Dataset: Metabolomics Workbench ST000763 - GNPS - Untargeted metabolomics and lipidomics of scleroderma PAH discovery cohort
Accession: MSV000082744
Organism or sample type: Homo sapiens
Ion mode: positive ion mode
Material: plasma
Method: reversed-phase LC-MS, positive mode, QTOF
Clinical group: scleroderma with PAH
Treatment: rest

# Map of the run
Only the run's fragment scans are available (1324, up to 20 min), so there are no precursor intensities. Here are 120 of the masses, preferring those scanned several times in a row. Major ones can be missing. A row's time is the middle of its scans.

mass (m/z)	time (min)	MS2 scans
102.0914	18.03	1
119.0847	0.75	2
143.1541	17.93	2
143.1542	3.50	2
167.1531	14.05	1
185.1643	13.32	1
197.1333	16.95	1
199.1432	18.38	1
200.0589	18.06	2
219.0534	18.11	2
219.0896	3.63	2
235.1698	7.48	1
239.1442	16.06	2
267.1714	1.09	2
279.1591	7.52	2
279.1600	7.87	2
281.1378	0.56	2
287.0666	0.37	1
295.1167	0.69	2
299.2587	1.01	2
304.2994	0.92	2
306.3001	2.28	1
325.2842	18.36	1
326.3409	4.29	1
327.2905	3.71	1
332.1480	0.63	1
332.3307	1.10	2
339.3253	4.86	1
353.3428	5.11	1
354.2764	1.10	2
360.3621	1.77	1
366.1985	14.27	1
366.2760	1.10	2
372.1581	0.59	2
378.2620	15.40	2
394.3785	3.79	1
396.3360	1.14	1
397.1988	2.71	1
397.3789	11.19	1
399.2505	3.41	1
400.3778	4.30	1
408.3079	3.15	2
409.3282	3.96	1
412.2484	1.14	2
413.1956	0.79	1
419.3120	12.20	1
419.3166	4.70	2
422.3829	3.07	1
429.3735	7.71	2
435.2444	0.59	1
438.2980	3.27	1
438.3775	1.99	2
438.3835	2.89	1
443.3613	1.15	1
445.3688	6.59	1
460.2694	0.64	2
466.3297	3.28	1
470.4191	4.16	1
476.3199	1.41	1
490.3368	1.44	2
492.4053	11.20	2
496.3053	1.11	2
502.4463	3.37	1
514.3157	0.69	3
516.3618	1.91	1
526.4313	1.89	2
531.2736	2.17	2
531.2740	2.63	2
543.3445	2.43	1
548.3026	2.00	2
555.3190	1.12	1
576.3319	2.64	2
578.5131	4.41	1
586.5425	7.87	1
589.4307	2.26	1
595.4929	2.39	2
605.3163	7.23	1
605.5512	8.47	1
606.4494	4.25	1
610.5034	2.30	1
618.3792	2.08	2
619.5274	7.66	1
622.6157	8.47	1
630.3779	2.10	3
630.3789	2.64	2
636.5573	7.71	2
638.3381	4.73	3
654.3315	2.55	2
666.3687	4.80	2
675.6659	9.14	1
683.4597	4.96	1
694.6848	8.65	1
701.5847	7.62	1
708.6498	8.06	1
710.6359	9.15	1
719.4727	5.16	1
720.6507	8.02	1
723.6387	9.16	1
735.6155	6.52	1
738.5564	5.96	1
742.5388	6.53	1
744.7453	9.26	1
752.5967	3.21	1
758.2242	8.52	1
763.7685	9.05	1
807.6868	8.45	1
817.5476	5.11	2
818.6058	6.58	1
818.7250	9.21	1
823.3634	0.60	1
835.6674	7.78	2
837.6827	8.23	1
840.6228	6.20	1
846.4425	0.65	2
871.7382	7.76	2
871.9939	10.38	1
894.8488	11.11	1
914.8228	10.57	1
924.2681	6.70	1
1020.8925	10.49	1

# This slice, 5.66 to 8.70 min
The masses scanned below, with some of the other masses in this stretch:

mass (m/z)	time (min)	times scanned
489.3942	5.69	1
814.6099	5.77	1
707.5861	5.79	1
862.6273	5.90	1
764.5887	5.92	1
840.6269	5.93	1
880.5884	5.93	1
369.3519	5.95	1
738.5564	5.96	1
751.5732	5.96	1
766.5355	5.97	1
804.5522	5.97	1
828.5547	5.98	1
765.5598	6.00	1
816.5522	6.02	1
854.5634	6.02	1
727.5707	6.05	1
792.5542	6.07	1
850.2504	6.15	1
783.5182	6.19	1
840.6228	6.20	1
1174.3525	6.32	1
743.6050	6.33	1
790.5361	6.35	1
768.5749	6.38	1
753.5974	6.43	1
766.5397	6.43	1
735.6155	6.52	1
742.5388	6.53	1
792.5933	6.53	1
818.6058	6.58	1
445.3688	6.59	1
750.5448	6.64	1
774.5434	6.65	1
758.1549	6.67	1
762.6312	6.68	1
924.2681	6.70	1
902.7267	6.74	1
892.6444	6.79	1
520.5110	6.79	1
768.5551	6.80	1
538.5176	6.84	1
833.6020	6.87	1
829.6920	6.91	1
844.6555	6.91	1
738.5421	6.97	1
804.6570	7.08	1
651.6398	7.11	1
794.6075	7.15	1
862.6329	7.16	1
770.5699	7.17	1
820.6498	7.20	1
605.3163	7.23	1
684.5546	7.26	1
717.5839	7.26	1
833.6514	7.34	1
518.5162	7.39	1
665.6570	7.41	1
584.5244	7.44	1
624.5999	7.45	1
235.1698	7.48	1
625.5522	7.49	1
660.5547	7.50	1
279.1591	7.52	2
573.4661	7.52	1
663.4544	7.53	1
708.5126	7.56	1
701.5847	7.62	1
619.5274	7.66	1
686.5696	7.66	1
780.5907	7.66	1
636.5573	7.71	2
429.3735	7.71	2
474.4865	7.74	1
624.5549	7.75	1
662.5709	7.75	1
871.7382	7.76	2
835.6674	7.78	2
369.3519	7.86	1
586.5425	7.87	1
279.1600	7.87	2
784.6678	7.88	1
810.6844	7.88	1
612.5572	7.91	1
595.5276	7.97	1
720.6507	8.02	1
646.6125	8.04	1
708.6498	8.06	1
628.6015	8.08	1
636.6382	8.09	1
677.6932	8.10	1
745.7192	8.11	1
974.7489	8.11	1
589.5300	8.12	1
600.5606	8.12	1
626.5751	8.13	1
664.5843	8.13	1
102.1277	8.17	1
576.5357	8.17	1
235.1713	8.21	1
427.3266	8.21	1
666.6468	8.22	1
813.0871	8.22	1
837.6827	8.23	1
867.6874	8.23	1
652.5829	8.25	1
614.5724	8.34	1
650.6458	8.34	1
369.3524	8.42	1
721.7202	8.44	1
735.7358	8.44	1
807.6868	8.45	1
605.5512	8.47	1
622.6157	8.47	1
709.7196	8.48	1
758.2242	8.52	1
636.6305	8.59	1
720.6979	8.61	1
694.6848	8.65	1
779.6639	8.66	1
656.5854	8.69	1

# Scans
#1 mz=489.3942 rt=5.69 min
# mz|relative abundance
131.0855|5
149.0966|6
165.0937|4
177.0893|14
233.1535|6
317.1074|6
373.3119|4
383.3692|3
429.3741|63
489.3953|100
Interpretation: Ion formula C31H53O4+; adduct and structure open.
Assigned peaks:
- 489.3953: precursor
- 429.3741: C29H49O2+
- 383.3692: C28H47+
- 373.3119: C25H41O2+
- 233.1535: C15H21O2+
- 149.0966: C10H13O+
- 131.0855: C10H11+

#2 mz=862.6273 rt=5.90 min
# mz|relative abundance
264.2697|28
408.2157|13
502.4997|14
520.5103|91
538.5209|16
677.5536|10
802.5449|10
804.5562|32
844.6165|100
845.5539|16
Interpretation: Ion C46H88NO13+, likely [M+H]+ of C46H87NO13; structure open.
Assigned peaks:
- 844.6165: C46H86NO12+
- 804.5562: C43H80O13+•
- 802.5449: C43H78O13+•
- 677.5536: C38H77O9+
- 538.5209: C34H68NO3+
- 520.5103: C34H66NO2+
- 502.4997: C34H64NO+
- 408.2157: C25H30NO4+
- 264.2697: C18H34N+

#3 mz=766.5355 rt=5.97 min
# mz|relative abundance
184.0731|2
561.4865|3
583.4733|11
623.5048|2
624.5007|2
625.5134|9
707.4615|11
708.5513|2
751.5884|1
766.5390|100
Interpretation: Ion formula C41H78NNaO8P+; adduct and structure open. Class: Glycerophospholipids.
Assigned peaks:
- 766.5390: precursor
- 707.4615: C38H69NaO8P+

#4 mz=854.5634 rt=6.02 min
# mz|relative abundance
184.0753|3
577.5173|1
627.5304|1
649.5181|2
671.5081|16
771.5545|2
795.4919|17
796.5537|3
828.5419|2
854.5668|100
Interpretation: Ion C48H82NNaO8P+, likely [M+Na]+ of C48H82NO8P; structure open. Class: Glycerophospholipids.
Assigned peaks:
- 854.5668: precursor
- 795.4919: C45H73NaO8P+
- 671.5081: C45H67O4+
- 184.0753: C12H10NO+

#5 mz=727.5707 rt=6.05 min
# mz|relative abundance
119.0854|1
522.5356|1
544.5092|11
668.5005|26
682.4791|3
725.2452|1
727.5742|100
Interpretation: Losses from the precursor: C3H9N to 668.5005. Formula candidates: C39H81N2NaO6P+ 0.13. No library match.

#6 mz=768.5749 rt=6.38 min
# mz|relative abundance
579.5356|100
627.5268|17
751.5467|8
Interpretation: [M+NH4]+ of PG 34:0, C40H79O10P (rule-based lipid annotation). Only the total of carbons and double bonds is known.
Assigned peaks:
- 751.5467: C40H80O10P+
- 579.5356: C37H71O4+

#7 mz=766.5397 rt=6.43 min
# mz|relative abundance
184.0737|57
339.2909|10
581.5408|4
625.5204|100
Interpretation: Ion formula C43H77NO8P+; adduct and structure open.
Assigned peaks:
- 625.5204: C41H69O4+
- 339.2909: C21H39O3+
- 184.0737: C5H15NO4P+

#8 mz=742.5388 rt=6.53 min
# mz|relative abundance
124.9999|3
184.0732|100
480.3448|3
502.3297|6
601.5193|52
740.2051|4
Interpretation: Ion formula C41H77NO8P+; adduct and structure open. Class: Glycerophospholipids.
Assigned peaks:
- 601.5193: C39H69O4+
- 502.3297: C26H49NO6P+
- 184.0732: C5H15NO4P+

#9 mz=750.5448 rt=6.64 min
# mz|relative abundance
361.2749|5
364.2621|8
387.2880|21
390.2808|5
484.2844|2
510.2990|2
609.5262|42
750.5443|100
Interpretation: Ion C43H77NO7P+, likely [M+H]+ of C43H76NO7P; structure open. Class: Glycerophospholipids.
Assigned peaks:
- 750.5443: precursor
- 609.5262: C41H69O3+
- 510.2990: C27H45NO6P+
- 484.2844: C25H43NO6P+
- 390.2808: C27H36NO+
- 387.2880: C25H39O3+
- 361.2749: C23H37O3+

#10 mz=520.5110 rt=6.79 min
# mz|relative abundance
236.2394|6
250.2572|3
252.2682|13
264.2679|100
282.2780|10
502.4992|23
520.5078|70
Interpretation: Ion formula C34H66NO2+; adduct and structure open. Class: Sphingolipids.
Assigned peaks:
- 520.5078: precursor
- 502.4992: C34H64NO+
- 282.2780: C18H36NO+
- 264.2679: C18H34N+
- 252.2682: C17H34N+

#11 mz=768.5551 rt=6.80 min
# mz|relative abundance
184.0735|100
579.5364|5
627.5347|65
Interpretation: Best ion formula, uncertain: C43H79NO8P+. Class: Glycerophospholipids.
Assigned peaks:
- 627.5347: C41H71O4+
- 579.5364: C37H71O4+
- 184.0735: C5H15NO4P+

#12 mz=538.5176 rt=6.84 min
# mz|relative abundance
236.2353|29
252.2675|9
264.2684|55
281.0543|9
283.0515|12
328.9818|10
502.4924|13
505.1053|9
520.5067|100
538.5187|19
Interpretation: Lipid: Cer 34:1;O2 (C34H67NO3, [M+H]+).
Assigned peaks:
- 538.5187: precursor
- 520.5067: C34H66NO2+
- 264.2684: C18H34N+
- 252.2675: C17H34N+

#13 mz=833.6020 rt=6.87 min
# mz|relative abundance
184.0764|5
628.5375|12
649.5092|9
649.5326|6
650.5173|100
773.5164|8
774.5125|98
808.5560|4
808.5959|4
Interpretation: Best ion formula, uncertain: C47H87NaO8P+. This ion alone may not settle the call.

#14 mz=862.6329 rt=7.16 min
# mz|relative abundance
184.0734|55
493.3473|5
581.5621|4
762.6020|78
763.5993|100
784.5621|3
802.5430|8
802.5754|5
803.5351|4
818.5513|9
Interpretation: [M+H]+ of PC 42:6, C50H88NO8P (rule-based lipid annotation). Only the total of carbons and double bonds is known.
Assigned peaks:
- 802.5754: C47H81NO7P+
- 763.5993: C46H84O6P+
- 493.3473: C29H50O4P+
- 184.0734: C5H15NO4P+

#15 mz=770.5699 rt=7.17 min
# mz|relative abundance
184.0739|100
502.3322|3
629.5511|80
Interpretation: Ion formula C43H81NO8P+; adduct and structure open. Class: Glycerophospholipids.
Assigned peaks:
- 629.5511: C41H73O4+
- 184.0739: C5H15NO4P+

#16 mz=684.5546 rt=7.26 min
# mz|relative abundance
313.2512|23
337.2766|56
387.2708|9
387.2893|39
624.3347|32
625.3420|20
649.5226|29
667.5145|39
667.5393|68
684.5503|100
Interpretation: The ion is best explained as C43H74NO5+.
Assigned peaks:
- 684.5503: precursor
- 649.5226: C43H69O4+
- 387.2893: C25H39O3+
- 313.2512: C22H33O+

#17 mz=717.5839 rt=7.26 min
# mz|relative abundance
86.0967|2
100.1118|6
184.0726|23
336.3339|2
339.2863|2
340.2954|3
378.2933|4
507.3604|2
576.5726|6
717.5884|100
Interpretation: Low-mass fragments fit 100.1118 C6H14N+, 86.0967 C5H12N+. No formula scored well. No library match.

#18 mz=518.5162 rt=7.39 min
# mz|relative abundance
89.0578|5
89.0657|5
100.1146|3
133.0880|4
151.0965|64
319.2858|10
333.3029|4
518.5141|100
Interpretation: Ion C31H68NO4+, likely [M+NH4]+ of C31H64O4; structure open. Class: Organooxygen compounds.
Ranked candidates for C31H64O4 [M+NH4]+:
- 39% 2-[2-(2-pentacosoxyethoxy)ethoxy]ethanol, CCCCCCCCCCCCCCCCCCCCCCCCCOCCOCCOCCO
- 19% 1-[2-[2-(2-dodecoxyethoxy)ethoxy]ethoxy]tridecane, CCCCCCCCCCCCCOCCOCCOCCOCCCCCCCCCCCC
- 42% none of these
Assigned peaks:
- 518.5141: precursor
- 319.2858: C18H39O4+
- 151.0965: C6H15O4+

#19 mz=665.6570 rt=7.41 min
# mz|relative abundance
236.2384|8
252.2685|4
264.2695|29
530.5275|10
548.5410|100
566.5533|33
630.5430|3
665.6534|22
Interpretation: Probably Cer 42:2;O2, C42H81NO3, as [M+NH4]+.
Assigned peaks:
- 665.6534: precursor
- 566.5533: C36H72NO3+
- 548.5410: C36H70NO2+
- 264.2695: C18H34N+
- 236.2384: C16H30N+

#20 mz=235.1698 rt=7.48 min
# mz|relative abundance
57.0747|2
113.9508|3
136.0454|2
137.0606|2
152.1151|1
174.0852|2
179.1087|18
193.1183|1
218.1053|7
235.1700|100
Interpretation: Ion formula C15H23O2+; adduct and structure open. This scan alone may not settle the call.

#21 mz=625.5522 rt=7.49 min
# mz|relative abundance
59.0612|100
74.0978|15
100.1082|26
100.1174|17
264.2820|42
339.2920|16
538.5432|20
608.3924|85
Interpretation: Ion formula C37H73N2O5+; adduct and structure open. This ion alone may not settle the call.
Assigned peaks:
- 59.0612: C2H7N2+

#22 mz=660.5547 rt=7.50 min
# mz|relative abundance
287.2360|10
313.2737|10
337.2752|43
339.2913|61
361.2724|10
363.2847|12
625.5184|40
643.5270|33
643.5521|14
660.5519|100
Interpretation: Ion formula C41H74NO5+; adduct and structure open. Class: Glycerolipids.
Assigned peaks:
- 660.5519: precursor
- 643.5521: C41H73NO4+•
- 643.5270: C41H71O5+
- 625.5184: C41H69O4+
- 361.2724: C23H37O3+
- 339.2913: C21H39O3+
- 337.2752: C21H37O3+
- 313.2737: C19H37O3+
- 287.2360: C20H31O+

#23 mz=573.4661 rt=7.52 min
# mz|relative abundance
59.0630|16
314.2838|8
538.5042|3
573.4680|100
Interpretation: Best ion formula, uncertain: C35H66KO3+. This ion alone may not settle the call.

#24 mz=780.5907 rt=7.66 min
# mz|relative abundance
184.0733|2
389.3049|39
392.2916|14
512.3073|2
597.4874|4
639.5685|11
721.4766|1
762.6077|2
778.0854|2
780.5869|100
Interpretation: Ion formula C45H83NO7P+; adduct and structure open. Class: Glycerophospholipids.
Assigned peaks:
- 780.5869: precursor
- 639.5685: C43H75O3+
- 392.2916: C20H43NO4P+
- 389.3049: C25H41O3+
- 184.0733: C5H15NO4P+

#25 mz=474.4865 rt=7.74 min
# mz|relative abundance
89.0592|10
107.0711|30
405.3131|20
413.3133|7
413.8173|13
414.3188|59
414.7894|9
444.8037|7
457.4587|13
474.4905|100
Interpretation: Losses from the precursor: NH3 to 457.4587. Low-mass fragments fit 107.0711 C4H11O3+, 89.0592 C4H9O2+. Commonly read as 89.0592 (polyethylene glycol unit), though other structures fit. No formula scored well. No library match.

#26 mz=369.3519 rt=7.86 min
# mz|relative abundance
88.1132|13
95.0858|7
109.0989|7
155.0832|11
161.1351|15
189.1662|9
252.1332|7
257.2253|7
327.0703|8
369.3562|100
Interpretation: Low-mass fragments fit 95.0858 C7H11+, 88.1132 C5H14N+. No formula scored well. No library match.

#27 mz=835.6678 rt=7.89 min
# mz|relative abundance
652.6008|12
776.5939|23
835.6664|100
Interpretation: Lipid SM 42:2;O2 (C47H93N2O6P, [M+Na]+); chains and positions are not fixed.
Assigned peaks:
- 835.6664: precursor
- 776.5939: C44H84NNaO6P+

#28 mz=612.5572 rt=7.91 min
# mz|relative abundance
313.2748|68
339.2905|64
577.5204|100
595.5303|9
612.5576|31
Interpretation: [M+NH4]+ of DG 16:0_18:1, C37H70O5 (rule-based lipid annotation).
Assigned peaks:
- 612.5576: precursor
- 595.5303: C37H71O5+
- 577.5204: C37H69O4+
- 339.2905: C21H39O3+
- 313.2748: C19H37O3+

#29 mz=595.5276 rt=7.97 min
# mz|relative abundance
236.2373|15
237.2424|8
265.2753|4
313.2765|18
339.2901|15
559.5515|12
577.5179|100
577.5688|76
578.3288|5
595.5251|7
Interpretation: Appears at about the same time as scan 28, and together they fit one molecule, C37H70O5, as [M+NH4]+ there and [M+H]+ here. That would make the ion C37H71O5+.
Assigned peaks:
- 595.5251: precursor
- 577.5179: C37H69O4+
- 339.2901: C21H39O3+
- 313.2765: C19H37O3+

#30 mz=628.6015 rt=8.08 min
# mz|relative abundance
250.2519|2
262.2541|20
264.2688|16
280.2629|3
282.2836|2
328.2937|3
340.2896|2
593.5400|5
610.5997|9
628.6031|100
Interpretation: Ion formula C42H78NO2+; adduct and structure open.
Assigned peaks:
- 628.6031: precursor
- 280.2629: C18H34NO+
- 264.2688: C18H34N+
- 262.2541: C18H32N+
- 250.2519: C17H32N+

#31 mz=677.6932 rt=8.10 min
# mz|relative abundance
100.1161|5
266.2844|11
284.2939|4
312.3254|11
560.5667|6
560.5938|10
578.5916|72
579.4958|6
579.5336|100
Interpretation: Likely inorganic or metal-containing ion.

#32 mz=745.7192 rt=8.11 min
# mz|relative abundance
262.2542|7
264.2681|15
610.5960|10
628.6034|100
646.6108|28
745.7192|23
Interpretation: Formula candidates: C48H93N2O3+ 0.77. Top candidate: [M+H]+ of C48H92N2O3. If C48H93N2O3+: assigned ions: 646.6108 C42H80NO3+, 628.6034 C42H78NO2+, 264.2681 C18H34N+, 262.2542 C18H32N+. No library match.

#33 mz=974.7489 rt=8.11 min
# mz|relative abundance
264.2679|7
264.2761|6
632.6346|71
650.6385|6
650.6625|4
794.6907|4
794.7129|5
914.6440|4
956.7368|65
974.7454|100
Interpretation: Ion C54H104NO13+, likely [M+H]+ of C54H103NO13; structure open.
Assigned peaks:
- 974.7454: precursor
- 956.7368: C54H102NO12+
- 794.6907: C48H92NO7+
- 632.6346: C42H82NO2+
- 264.2679: C18H34N+

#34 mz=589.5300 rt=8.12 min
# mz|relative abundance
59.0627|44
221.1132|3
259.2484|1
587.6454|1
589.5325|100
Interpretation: Ion formula C37H69N2O3+; adduct and structure open. This ion alone may not settle the call.

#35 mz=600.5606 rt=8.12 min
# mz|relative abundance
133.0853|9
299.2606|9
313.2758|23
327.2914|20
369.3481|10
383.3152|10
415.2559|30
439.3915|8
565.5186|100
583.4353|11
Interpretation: Best ion formula, uncertain: C36H74NO5+.
Assigned peaks:
- 565.5186: C36H69O4+
- 327.2914: C20H39O3+
- 313.2758: C19H37O3+

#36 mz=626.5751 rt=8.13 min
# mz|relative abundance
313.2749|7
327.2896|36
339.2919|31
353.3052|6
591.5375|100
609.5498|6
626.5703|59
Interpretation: Ion formula C38H76NO5+; adduct and structure open.
Assigned peaks:
- 626.5703: precursor
- 609.5498: C38H73O5+
- 591.5375: C38H71O4+
- 353.3052: C22H41O3+
- 327.2896: C20H39O3+
- 313.2749: C19H37O3+

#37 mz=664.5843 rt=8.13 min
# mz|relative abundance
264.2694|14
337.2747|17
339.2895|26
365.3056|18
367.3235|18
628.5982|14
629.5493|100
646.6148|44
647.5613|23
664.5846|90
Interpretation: Fragments are those of a diacylglycerol. Mass fits DG 38:3, C41H74O5, as [M+NH4]+.
Assigned peaks:
- 664.5846: precursor
- 647.5613: C41H75O5+
- 629.5493: C41H73O4+
- 367.3235: C23H43O3+
- 365.3056: C23H41O3+
- 339.2895: C21H39O3+
- 337.2747: C21H37O3+
- 264.2694: C18H34N+

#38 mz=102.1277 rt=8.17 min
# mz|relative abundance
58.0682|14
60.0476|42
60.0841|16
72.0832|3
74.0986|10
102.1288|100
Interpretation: Best ion formula, uncertain: C6H16N+.

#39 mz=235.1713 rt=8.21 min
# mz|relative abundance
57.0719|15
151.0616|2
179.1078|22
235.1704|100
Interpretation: [M+H]+ of C15H22O2; best candidate, uncertain: 3,5-Ditert-butyl-4-hydroxybenzaldehyde, CC(C)(C)c1cc(C=O)cc(C(C)(C)C)c1O. This scan alone may not settle the call.
Ranked candidates for C15H22O2 [M+H]+:
- 68% 3,5-Ditert-butyl-4-hydroxybenzaldehyde, CC(C)(C)c1cc(C=O)cc(C(C)(C)C)c1O
- 4% 3,5-Di-tert-butylsalicylaldehyde, CC(C)(C)c1cc(C=O)c(O)c(C(C)(C)C)c1
- 28% none of these
Assigned peaks:
- 235.1704: precursor
- 179.1078: C11H15O2+

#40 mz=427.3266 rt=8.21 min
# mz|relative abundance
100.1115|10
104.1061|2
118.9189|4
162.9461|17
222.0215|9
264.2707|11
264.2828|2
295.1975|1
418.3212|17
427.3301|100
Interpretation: Low-mass fragments fit 104.1061 C5H14NO+, 100.1115 C6H14N+. No formula scored well. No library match.

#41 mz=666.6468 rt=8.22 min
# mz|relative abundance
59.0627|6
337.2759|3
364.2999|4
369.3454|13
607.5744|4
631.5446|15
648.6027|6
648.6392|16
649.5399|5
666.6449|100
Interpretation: Likely inorganic or metal-containing ion. This scan alone may not settle the call.

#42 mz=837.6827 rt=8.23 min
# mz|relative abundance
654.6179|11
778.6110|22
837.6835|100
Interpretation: Probably SM 42:1;O2, C47H95N2O6P, as [M+Na]+.
Assigned peaks:
- 837.6835: precursor
- 778.6110: C44H86NNaO6P+

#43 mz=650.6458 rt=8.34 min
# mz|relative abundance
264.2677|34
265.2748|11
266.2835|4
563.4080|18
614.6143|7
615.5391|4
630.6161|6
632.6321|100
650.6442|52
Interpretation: A weak lead: Cer 42:1;O2, C42H83NO3, [M+H]+.
Assigned peaks:
- 650.6442: precursor
- 632.6321: C42H82NO2+
- 264.2677: C18H34N+

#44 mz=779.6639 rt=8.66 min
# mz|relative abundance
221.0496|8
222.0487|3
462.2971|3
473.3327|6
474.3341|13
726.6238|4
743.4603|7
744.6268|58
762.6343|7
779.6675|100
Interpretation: Losses from the precursor: NH3 to 762.6343, H2O + NH3 to 744.6268. No formula scored well. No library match.

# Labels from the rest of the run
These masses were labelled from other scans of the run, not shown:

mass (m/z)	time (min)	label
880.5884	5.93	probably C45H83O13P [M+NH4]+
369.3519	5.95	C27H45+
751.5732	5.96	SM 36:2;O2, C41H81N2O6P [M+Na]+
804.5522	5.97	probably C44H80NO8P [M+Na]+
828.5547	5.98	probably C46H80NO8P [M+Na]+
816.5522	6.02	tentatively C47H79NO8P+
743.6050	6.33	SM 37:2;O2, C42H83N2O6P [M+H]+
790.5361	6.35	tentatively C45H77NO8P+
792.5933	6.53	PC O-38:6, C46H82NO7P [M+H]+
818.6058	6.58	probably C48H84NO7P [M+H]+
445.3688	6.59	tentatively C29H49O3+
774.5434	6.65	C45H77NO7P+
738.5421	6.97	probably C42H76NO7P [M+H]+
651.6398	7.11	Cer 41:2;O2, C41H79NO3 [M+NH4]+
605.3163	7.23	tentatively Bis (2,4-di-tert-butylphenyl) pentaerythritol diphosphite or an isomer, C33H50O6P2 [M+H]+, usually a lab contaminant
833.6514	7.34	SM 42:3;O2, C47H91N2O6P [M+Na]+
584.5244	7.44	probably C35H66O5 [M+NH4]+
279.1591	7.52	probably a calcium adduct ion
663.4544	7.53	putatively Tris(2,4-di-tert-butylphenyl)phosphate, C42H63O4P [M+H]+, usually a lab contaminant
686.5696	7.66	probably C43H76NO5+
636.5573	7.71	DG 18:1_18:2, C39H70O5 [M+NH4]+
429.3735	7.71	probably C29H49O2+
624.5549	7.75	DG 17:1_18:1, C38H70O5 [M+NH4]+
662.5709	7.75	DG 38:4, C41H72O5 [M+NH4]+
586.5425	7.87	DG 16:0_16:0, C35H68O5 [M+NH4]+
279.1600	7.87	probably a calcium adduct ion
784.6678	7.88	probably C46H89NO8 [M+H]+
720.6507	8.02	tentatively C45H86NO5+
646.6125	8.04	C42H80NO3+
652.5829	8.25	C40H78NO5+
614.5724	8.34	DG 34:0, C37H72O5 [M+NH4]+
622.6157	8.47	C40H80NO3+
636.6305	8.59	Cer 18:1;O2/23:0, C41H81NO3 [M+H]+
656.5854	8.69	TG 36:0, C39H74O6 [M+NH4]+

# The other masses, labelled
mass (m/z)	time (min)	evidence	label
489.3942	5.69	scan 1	C31H53O4+
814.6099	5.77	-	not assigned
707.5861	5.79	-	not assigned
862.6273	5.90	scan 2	probably C46H87NO13 [M+H]+
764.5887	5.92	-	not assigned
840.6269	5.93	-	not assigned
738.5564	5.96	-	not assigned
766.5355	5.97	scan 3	C41H78NNaO8P+
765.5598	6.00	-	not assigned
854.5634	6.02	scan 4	probably C48H82NO8P [M+Na]+
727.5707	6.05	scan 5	not assigned
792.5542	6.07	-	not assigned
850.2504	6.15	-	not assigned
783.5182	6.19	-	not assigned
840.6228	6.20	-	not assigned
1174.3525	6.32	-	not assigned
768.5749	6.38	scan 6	PG 34:0 or its isomer BMP, C40H79O10P [M+NH4]+
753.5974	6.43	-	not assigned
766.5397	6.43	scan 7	C43H77NO8P+
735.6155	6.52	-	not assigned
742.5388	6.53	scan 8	C41H77NO8P+
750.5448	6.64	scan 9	probably C43H76NO7P [M+H]+
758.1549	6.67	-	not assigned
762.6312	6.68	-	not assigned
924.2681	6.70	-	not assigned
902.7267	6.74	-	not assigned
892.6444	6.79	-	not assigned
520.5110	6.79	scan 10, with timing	probably [M+H-H2O]+ of the molecule that gives 538.5176 (Cer 34:1;O2)
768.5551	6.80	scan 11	tentatively C43H79NO8P+
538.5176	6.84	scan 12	Cer 34:1;O2, C34H67NO3 [M+H]+
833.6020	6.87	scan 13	tentatively C47H87NaO8P+
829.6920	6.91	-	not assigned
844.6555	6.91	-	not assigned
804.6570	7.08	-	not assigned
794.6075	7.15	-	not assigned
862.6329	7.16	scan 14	PC 42:6, C50H88NO8P [M+H]+
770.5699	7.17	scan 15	C43H81NO8P+
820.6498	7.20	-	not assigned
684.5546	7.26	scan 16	C43H74NO5+
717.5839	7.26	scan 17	not assigned
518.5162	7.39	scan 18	probably C31H64O4 [M+NH4]+
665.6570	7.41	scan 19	likely Cer 42:2;O2, C42H81NO3 [M+NH4]+
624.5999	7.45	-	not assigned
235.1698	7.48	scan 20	probably C15H23O2+
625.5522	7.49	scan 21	probably C37H73N2O5+
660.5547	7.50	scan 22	C41H74NO5+
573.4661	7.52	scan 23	tentatively C35H66KO3+
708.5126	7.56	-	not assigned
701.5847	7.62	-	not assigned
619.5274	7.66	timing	probably [M+H]+ of the molecule that gives 636.5573 (DG 18:1_18:2)
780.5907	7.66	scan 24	C45H83NO7P+
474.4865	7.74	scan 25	not assigned
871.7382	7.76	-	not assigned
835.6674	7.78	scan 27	SM 42:2;O2, C47H93N2O6P [M+Na]+
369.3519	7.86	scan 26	not assigned
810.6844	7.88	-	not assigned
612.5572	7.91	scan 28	DG 16:0_18:1, C37H70O5 [M+NH4]+
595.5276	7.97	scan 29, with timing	probably [M+H]+ of the molecule that gives 612.5572 (DG 16:0_18:1)
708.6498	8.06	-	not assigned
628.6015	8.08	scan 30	C42H78NO2+
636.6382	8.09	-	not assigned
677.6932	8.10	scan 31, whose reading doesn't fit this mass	not assigned
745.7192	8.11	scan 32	not assigned
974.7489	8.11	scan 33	probably C54H103NO13 [M+H]+
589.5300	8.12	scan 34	probably C37H69N2O3+
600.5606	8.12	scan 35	tentatively C36H74NO5+
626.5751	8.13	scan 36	C38H76NO5+
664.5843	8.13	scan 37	DG 38:3, C41H74O5 [M+NH4]+
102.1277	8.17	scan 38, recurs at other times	tentatively C6H16N+ (perhaps background, or a peak's tail)
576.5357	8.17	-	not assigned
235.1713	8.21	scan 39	tentatively 3,5-Ditert-butyl-4-hydroxybenzaldehyde, C15H22O2 [M+H]+, usually a lab contaminant
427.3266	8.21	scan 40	not assigned
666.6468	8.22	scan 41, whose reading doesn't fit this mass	not assigned
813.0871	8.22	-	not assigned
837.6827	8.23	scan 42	likely SM 42:1;O2, C47H95N2O6P [M+Na]+
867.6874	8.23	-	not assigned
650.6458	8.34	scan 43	tentatively Cer 42:1;O2, C42H83NO3 [M+H]+
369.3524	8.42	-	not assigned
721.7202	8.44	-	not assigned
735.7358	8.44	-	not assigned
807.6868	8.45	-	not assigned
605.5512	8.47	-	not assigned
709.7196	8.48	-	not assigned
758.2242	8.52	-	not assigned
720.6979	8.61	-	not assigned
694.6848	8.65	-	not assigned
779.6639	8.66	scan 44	not assigned

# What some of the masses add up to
- At 6.84 min, 2 masses probably come from one molecule, Cer 34:1;O2 (C34H67NO3): 538.5176 [M+H]+ and 520.5110 [M+H-H2O]+.
- At 7.71 min, 2 masses probably come from one molecule, DG 18:1_18:2 (C39H70O5): 636.5573 [M+NH4]+ and 619.5274 [M+H]+.
- At 7.91 min, 2 masses probably come from one molecule, DG 16:0_18:1 (C37H70O5): 612.5572 [M+NH4]+ and 595.5276 [M+H]+.